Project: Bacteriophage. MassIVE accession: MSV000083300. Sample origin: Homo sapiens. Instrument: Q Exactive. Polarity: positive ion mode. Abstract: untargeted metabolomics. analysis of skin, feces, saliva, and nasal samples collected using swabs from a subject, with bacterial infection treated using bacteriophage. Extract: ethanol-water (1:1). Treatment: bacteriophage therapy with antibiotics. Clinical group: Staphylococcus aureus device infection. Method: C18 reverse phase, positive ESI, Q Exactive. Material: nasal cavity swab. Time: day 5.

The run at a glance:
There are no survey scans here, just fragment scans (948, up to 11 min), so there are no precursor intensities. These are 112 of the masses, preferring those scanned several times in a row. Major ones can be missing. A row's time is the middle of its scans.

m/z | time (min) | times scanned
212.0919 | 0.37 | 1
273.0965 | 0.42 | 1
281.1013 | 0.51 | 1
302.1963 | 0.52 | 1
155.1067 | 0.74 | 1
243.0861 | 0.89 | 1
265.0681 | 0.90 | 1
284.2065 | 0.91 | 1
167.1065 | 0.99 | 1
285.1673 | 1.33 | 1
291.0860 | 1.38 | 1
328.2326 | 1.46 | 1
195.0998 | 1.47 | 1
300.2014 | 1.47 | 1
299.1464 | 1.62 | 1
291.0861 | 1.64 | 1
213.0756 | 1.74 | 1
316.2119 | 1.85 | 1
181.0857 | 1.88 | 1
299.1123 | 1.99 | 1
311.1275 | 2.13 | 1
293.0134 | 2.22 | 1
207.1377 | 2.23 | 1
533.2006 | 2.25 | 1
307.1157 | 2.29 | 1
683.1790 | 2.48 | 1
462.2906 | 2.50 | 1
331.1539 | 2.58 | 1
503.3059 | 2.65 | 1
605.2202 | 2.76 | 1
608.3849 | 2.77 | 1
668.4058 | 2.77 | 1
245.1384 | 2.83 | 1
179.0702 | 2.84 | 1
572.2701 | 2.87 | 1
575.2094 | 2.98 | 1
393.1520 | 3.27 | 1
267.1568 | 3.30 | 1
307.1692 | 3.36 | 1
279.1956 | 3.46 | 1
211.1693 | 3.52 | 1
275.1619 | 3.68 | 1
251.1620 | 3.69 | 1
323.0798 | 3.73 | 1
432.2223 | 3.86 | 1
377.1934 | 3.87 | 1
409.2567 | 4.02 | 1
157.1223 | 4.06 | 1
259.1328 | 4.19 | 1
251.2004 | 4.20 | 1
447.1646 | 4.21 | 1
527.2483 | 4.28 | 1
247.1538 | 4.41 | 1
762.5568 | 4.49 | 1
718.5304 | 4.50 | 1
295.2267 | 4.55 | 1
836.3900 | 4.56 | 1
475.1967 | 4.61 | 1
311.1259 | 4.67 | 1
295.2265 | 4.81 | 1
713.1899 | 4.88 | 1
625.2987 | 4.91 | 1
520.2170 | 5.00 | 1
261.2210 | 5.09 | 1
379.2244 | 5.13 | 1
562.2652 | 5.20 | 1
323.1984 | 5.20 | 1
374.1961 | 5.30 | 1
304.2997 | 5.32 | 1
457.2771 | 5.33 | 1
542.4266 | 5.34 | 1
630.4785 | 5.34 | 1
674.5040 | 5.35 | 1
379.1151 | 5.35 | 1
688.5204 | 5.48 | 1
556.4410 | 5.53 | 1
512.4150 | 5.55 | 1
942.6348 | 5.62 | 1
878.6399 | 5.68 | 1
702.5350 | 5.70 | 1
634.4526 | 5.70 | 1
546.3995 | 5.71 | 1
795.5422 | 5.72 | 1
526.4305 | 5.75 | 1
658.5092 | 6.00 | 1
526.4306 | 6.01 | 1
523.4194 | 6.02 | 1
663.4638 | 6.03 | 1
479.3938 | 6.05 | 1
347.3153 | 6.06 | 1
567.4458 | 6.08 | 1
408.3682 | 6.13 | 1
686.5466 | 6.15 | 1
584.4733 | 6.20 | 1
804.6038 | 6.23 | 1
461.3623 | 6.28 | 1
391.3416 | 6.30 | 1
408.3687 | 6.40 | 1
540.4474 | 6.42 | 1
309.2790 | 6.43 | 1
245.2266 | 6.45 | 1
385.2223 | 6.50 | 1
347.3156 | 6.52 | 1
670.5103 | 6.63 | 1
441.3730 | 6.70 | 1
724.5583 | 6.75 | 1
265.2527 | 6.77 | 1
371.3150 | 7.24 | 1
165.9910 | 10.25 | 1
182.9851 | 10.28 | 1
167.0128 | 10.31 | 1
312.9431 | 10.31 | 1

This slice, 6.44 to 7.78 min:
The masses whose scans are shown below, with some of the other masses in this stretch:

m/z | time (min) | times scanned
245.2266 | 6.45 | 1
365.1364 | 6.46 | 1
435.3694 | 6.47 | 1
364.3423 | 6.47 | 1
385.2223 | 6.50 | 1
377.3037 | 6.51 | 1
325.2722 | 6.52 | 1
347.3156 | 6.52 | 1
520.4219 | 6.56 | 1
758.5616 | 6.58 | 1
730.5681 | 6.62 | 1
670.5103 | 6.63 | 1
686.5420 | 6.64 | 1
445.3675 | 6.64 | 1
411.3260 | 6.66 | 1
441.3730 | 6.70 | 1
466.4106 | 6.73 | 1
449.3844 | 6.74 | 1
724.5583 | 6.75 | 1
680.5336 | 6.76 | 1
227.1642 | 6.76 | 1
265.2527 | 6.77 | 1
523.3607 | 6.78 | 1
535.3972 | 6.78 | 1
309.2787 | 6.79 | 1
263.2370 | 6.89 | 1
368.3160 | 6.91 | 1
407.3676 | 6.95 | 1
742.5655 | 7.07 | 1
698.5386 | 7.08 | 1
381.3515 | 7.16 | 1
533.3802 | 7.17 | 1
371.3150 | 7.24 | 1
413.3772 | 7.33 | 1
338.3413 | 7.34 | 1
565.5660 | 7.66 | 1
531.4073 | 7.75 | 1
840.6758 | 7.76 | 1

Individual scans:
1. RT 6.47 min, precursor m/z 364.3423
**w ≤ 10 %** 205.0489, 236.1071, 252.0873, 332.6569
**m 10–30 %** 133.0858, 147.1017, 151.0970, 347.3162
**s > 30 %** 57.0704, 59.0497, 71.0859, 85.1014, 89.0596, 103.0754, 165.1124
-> [M+NH4]+ of C20H42O4; a weak lead is 1-[2-[2-(2-methoxyethoxy)ethoxy]ethoxy]tridecane, CCCCCCCCCCCCCOCCOCCOCCOC or something close to it. (p = 0.60). Class: Organooxygen compounds.
Annotated peaks:
57.0704 C4H9+
59.0497 C3H7O+
71.0859 C5H11+
85.1014 C6H13+
103.0754 C5H11O2+
147.1017 C7H15O3+
151.0970 C6H15O4+
165.1124 C7H17O4+ (C13H29N lost)
347.3162 C20H43O4+ (NH3 lost)

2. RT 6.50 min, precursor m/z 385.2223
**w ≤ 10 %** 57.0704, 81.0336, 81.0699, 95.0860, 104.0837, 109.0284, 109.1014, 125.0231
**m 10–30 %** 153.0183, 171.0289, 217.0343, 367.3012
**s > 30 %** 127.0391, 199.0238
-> Likely formula C20H32O7 ([M+H]+, ion C20H33O7+). (p = 0.90).
Annotated peaks:
57.0704 C4H9+
81.0336 C5H5O+
109.0284 C6H5O2+
125.0231 C6H5O3+
127.0391 C6H7O3+
153.0183 C7H5O4+
171.0289 C7H7O5+
199.0238 C8H7O6+ (C12H26O lost)
217.0343 C8H9O7+ (C12H24 lost)

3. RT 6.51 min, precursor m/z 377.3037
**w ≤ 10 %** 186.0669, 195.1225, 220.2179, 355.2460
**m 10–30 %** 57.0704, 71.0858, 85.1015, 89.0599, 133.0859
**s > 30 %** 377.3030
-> Ion formula probably C22H42NaO3+. This ion alone may not settle the call. (p = 0.73).
Annotated peaks:
57.0704 C4H9+
71.0858 C5H11+
85.1015 C6H13+
377.3030 C22H42NaO3+ precursor

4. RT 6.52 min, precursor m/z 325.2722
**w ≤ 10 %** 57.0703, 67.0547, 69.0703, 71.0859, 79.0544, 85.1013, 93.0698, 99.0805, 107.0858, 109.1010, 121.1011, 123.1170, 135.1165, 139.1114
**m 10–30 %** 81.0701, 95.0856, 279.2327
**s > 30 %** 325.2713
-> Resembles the [M+H]+ spectrum of FA 18:2;O (m/z 297.2424); the precursor differs by +C2H4. Likely C20H36O3, observed as [M+H]+. Most simply C2H4 more (chain two carbons longer, or two methyls), position undetermined. The formula is firmer than the structure.
Annotated peaks:
57.0703 C4H9+
67.0547 C5H7+
69.0703 C5H9+
71.0859 C5H11+
79.0544 C6H7+
81.0701 C6H9+
85.1013 C6H13+
93.0698 C7H9+
95.0856 C7H11+
99.0805 C6H11O+
107.0858 C8H11+
109.1010 C8H13+
121.1011 C9H13+
123.1170 C9H15+
135.1165 C10H15+ (C10H22O3 lost)
139.1114 C9H15O+ (C11H22O2 lost)
279.2327 C18H31O2+ (C2H6O lost)
325.2713 C20H37O3+ precursor

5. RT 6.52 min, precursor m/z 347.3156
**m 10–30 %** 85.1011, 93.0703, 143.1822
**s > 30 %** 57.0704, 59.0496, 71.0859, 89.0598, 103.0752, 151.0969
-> Comes out with scan 1, and together they fit one molecule, C20H42O4, as [M+NH4]+ there and [M+H]+ here. So this ion is probably C20H43O4+.
Annotated peaks:
57.0704 C4H9+
59.0496 C3H7O+
71.0859 C5H11+
85.1011 C6H13+
93.0703 C7H9+
103.0752 C5H11O2+
151.0969 C6H15O4+ (C14H28 lost)

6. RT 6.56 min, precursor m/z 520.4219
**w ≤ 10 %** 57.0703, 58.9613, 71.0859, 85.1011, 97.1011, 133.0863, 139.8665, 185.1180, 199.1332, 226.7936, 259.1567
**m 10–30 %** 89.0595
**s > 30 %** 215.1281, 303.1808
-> Ion formula probably C28H58NO7+. (p = 0.57).
Annotated peaks:
57.0703 C4H9+
71.0859 C5H11+
85.1011 C6H13+
97.1011 C7H13+
185.1180 C10H17O3+
199.1332 C11H19O3+
215.1281 C11H19O4+

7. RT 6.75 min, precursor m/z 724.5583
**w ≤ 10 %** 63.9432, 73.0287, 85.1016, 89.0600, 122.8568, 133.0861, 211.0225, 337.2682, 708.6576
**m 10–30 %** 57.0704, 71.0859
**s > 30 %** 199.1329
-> Fragments with one fitting formula: 133.0861 C6H13O3+, 89.0600 C4H9O2+, 85.1016 C6H13+, 73.0287 C3H5O2+, 71.0859 C5H11+, 57.0704 C4H9+.

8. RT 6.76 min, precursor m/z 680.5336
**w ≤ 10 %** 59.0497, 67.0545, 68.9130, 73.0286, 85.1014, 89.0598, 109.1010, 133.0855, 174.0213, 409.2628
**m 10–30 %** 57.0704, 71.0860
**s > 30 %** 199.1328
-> Fragments with one fitting formula: 109.1010 C8H13+, 89.0598 C4H9O2+, 85.1014 C6H13+, 71.0860 C5H11+, 57.0704 C4H9+.

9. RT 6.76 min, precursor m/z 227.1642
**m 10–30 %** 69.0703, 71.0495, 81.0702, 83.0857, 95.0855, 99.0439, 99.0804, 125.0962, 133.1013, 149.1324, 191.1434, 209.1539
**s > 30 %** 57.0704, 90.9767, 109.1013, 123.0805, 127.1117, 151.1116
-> Likely formula C13H22O3 ([M+H]+, ion C13H23O3+). (p = 0.86).
Annotated peaks:
57.0704 C4H9+ (C9H14O3 lost)
69.0703 C5H9+ (C8H14O3 lost)
71.0495 C4H7O+ (C9H16O2 lost)
81.0702 C6H9+ (C7H14O3 lost)
83.0857 C6H11+ (C7H12O3 lost)
95.0855 C7H11+ (C6H12O3 lost)
99.0439 C5H7O2+ (C8H16O lost)
99.0804 C6H11O+ (C7H12O2 lost)
109.1013 C8H13+ (C5H10O3 lost)
123.0805 C8H11O+ (C5H12O2 lost)
125.0962 C8H13O+ (C5H10O2 lost)
127.1117 C8H15O+ (C5H8O2 lost)
133.1013 C10H13+
149.1324 C11H17+ (C2H6O3 lost)
151.1116 C10H15O+ (C3H8O2 lost)
191.1434 C13H19O+ (2 H2O lost)
209.1539 C13H21O2+ (H2O lost)

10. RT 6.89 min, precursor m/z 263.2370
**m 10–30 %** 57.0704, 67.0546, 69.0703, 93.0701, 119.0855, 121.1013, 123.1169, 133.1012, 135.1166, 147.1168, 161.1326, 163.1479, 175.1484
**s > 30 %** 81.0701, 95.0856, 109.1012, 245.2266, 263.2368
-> Ion formula C18H31O+; adduct and structure open. (p = 1.00). Class: Fatty Acyls.
Annotated peaks:
57.0704 C4H9+
67.0546 C5H7+ (C13H24O lost)
69.0703 C5H9+ (C13H22O lost)
81.0701 C6H9+ (C12H22O lost)
93.0701 C7H9+ (C11H22O lost)
95.0856 C7H11+ (C11H20O lost)
109.1012 C8H13+ (C10H18O lost)
119.0855 C9H11+ (C9H20O lost)
121.1013 C9H13+ (C9H18O lost)
123.1169 C9H15+ (C9H16O lost)
133.1012 C10H13+ (C8H18O lost)
135.1166 C10H15+ (C8H16O lost)
147.1168 C11H15+ (C7H16O lost)
161.1326 C12H17+ (C6H14O lost)
163.1479 C12H19+ (C6H12O lost)
175.1484 C13H19+ (C5H12O lost)
245.2266 C18H29+ (H2O lost)
263.2368 C18H31O+ precursor

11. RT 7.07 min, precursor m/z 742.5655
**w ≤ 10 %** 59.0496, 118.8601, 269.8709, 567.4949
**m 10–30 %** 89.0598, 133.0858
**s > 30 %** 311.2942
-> [M+NH4]+ of C38H76O12; a weak lead is CCCCCCCCCCCCCCCCCC(=O)OCCOCCOCCOCCOCCOCCOCCOCCOCCOCCO or something close to it. (p = 0.50).
Annotated peaks:
59.0496 C3H7O+
89.0598 C4H9O2+
133.0858 C6H13O3+
311.2942 C20H39O2+

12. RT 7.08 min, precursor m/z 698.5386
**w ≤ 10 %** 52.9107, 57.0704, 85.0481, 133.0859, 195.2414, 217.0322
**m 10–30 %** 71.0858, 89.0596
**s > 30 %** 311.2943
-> [M+NH4]+ of C36H72O11; probably CCCCCCCCCCCCCCCCCC(=O)OCCOCCOCCOCCOCCOCCOCCOCCOCCO or a near isomer. (p = 0.72). Class: Fatty Acyls.
Annotated peaks:
57.0704 C4H9+
71.0858 C5H11+
89.0596 C4H9O2+
133.0859 C6H13O3+
311.2943 C20H39O2+

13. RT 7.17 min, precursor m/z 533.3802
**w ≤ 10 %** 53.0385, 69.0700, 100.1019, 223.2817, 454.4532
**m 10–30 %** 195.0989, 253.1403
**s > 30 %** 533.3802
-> Ion formula probably C30H54NaO6+. (p = 0.79). Class: Glycerolipids. This ion alone may not settle the call.
Annotated peaks:
53.0385 C4H5+
69.0700 C5H9+
195.0989 C9H16NaO3+
253.1403 C12H22NaO4+
533.3802 C30H54NaO6+ precursor

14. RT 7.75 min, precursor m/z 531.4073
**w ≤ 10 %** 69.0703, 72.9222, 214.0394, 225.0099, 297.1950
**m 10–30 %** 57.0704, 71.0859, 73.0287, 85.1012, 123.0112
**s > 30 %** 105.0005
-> [M+H]+ of C30H58O5S; probably CCCCCCCCCCCCOC(=O)CCSCCC(=O)OCCCCCCC(O)CCCCC or a near isomer. (p = 0.84).
Annotated peaks:
57.0704 C4H9+
69.0703 C5H9+
71.0859 C5H11+
73.0287 C3H5O2+
85.1012 C6H13+
105.0005 C3H5O2S+
123.0112 C3H7O3S+

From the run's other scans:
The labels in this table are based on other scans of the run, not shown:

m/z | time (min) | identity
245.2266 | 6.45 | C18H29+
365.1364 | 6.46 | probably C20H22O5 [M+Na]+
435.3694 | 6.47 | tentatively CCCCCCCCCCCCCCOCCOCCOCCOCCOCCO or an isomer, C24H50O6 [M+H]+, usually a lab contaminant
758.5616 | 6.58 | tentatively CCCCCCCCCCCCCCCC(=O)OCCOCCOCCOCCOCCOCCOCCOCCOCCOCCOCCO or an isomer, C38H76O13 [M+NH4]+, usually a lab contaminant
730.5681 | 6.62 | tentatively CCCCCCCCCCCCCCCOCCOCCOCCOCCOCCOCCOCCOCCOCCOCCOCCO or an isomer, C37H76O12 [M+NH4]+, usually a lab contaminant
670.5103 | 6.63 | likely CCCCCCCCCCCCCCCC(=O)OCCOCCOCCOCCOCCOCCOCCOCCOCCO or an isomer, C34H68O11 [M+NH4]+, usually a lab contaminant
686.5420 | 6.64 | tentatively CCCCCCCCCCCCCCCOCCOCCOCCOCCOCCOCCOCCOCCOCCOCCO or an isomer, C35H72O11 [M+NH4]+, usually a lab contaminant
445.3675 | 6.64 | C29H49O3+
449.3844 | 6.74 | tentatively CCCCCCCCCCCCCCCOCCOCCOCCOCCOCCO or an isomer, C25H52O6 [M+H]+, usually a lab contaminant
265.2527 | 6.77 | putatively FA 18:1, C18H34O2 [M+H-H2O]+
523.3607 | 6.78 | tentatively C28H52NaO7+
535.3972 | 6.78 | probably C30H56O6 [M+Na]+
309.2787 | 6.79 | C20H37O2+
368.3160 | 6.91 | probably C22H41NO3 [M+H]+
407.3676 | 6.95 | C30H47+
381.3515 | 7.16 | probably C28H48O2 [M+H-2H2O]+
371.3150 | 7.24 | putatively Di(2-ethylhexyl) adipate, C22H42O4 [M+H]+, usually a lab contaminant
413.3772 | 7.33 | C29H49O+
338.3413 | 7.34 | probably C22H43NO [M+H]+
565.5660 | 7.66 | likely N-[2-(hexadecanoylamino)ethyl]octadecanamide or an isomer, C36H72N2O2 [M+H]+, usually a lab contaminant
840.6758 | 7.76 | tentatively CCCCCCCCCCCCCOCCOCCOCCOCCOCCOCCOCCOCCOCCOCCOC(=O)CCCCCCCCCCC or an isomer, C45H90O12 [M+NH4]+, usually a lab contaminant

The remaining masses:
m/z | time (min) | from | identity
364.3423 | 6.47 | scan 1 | tentatively 1-[2-[2-(2-methoxyethoxy)ethoxy]ethoxy]tridecane or an isomer, C20H42O4 [M+NH4]+, usually a lab contaminant
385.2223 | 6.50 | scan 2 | probably C20H32O7 [M+H]+
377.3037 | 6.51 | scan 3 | tentatively C22H42NaO3+
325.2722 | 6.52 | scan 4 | probably C20H36O3 [M+H]+
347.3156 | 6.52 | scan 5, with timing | probably [M+H]+ of the molecule that gives 364.3423 (C20H42O4), usually a lab contaminant
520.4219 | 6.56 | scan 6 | tentatively C28H58NO7+
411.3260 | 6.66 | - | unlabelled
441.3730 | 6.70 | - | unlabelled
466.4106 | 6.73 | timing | probably [M+NH4]+ of the molecule that gives 449.3844 (tentatively CCCCCCCCCCCCCCCOCCOCCOCCOCCOCCO or an isomer), usually a lab contaminant
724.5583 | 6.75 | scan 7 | unlabelled
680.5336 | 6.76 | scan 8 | unlabelled
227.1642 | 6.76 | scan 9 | probably C13H22O3 [M+H]+
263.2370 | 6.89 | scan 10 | C18H31O+
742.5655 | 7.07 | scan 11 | tentatively CCCCCCCCCCCCCCCCCC(=O)OCCOCCOCCOCCOCCOCCOCCOCCOCCOCCO or an isomer, C38H76O12 [M+NH4]+, usually a lab contaminant
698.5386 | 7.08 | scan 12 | likely CCCCCCCCCCCCCCCCCC(=O)OCCOCCOCCOCCOCCOCCOCCOCCOCCO or an isomer, C36H72O11 [M+NH4]+, usually a lab contaminant
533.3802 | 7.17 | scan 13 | tentatively C30H54NaO6+
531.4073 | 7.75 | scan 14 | likely CCCCCCCCCCCCOC(=O)CCSCCC(=O)OCCCCCCC(O)CCCCC or an isomer, C30H58O5S [M+H]+, usually a lab contaminant

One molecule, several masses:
- At 6.47 min, 2 masses probably come from one molecule, tentatively 1-[2-[2-(2-methoxyethoxy)ethoxy]ethoxy]tridecane or an isomer (C20H42O4), usually a lab contaminant: 364.3423 [M+NH4]+ and 347.3156 [M+H]+.
- At 6.74 min, 2 masses probably come from one molecule, tentatively CCCCCCCCCCCCCCCOCCOCCOCCOCCOCCO or an isomer (C25H52O6), usually a lab contaminant: 449.3844 [M+H]+ and 466.4106 [M+NH4]+.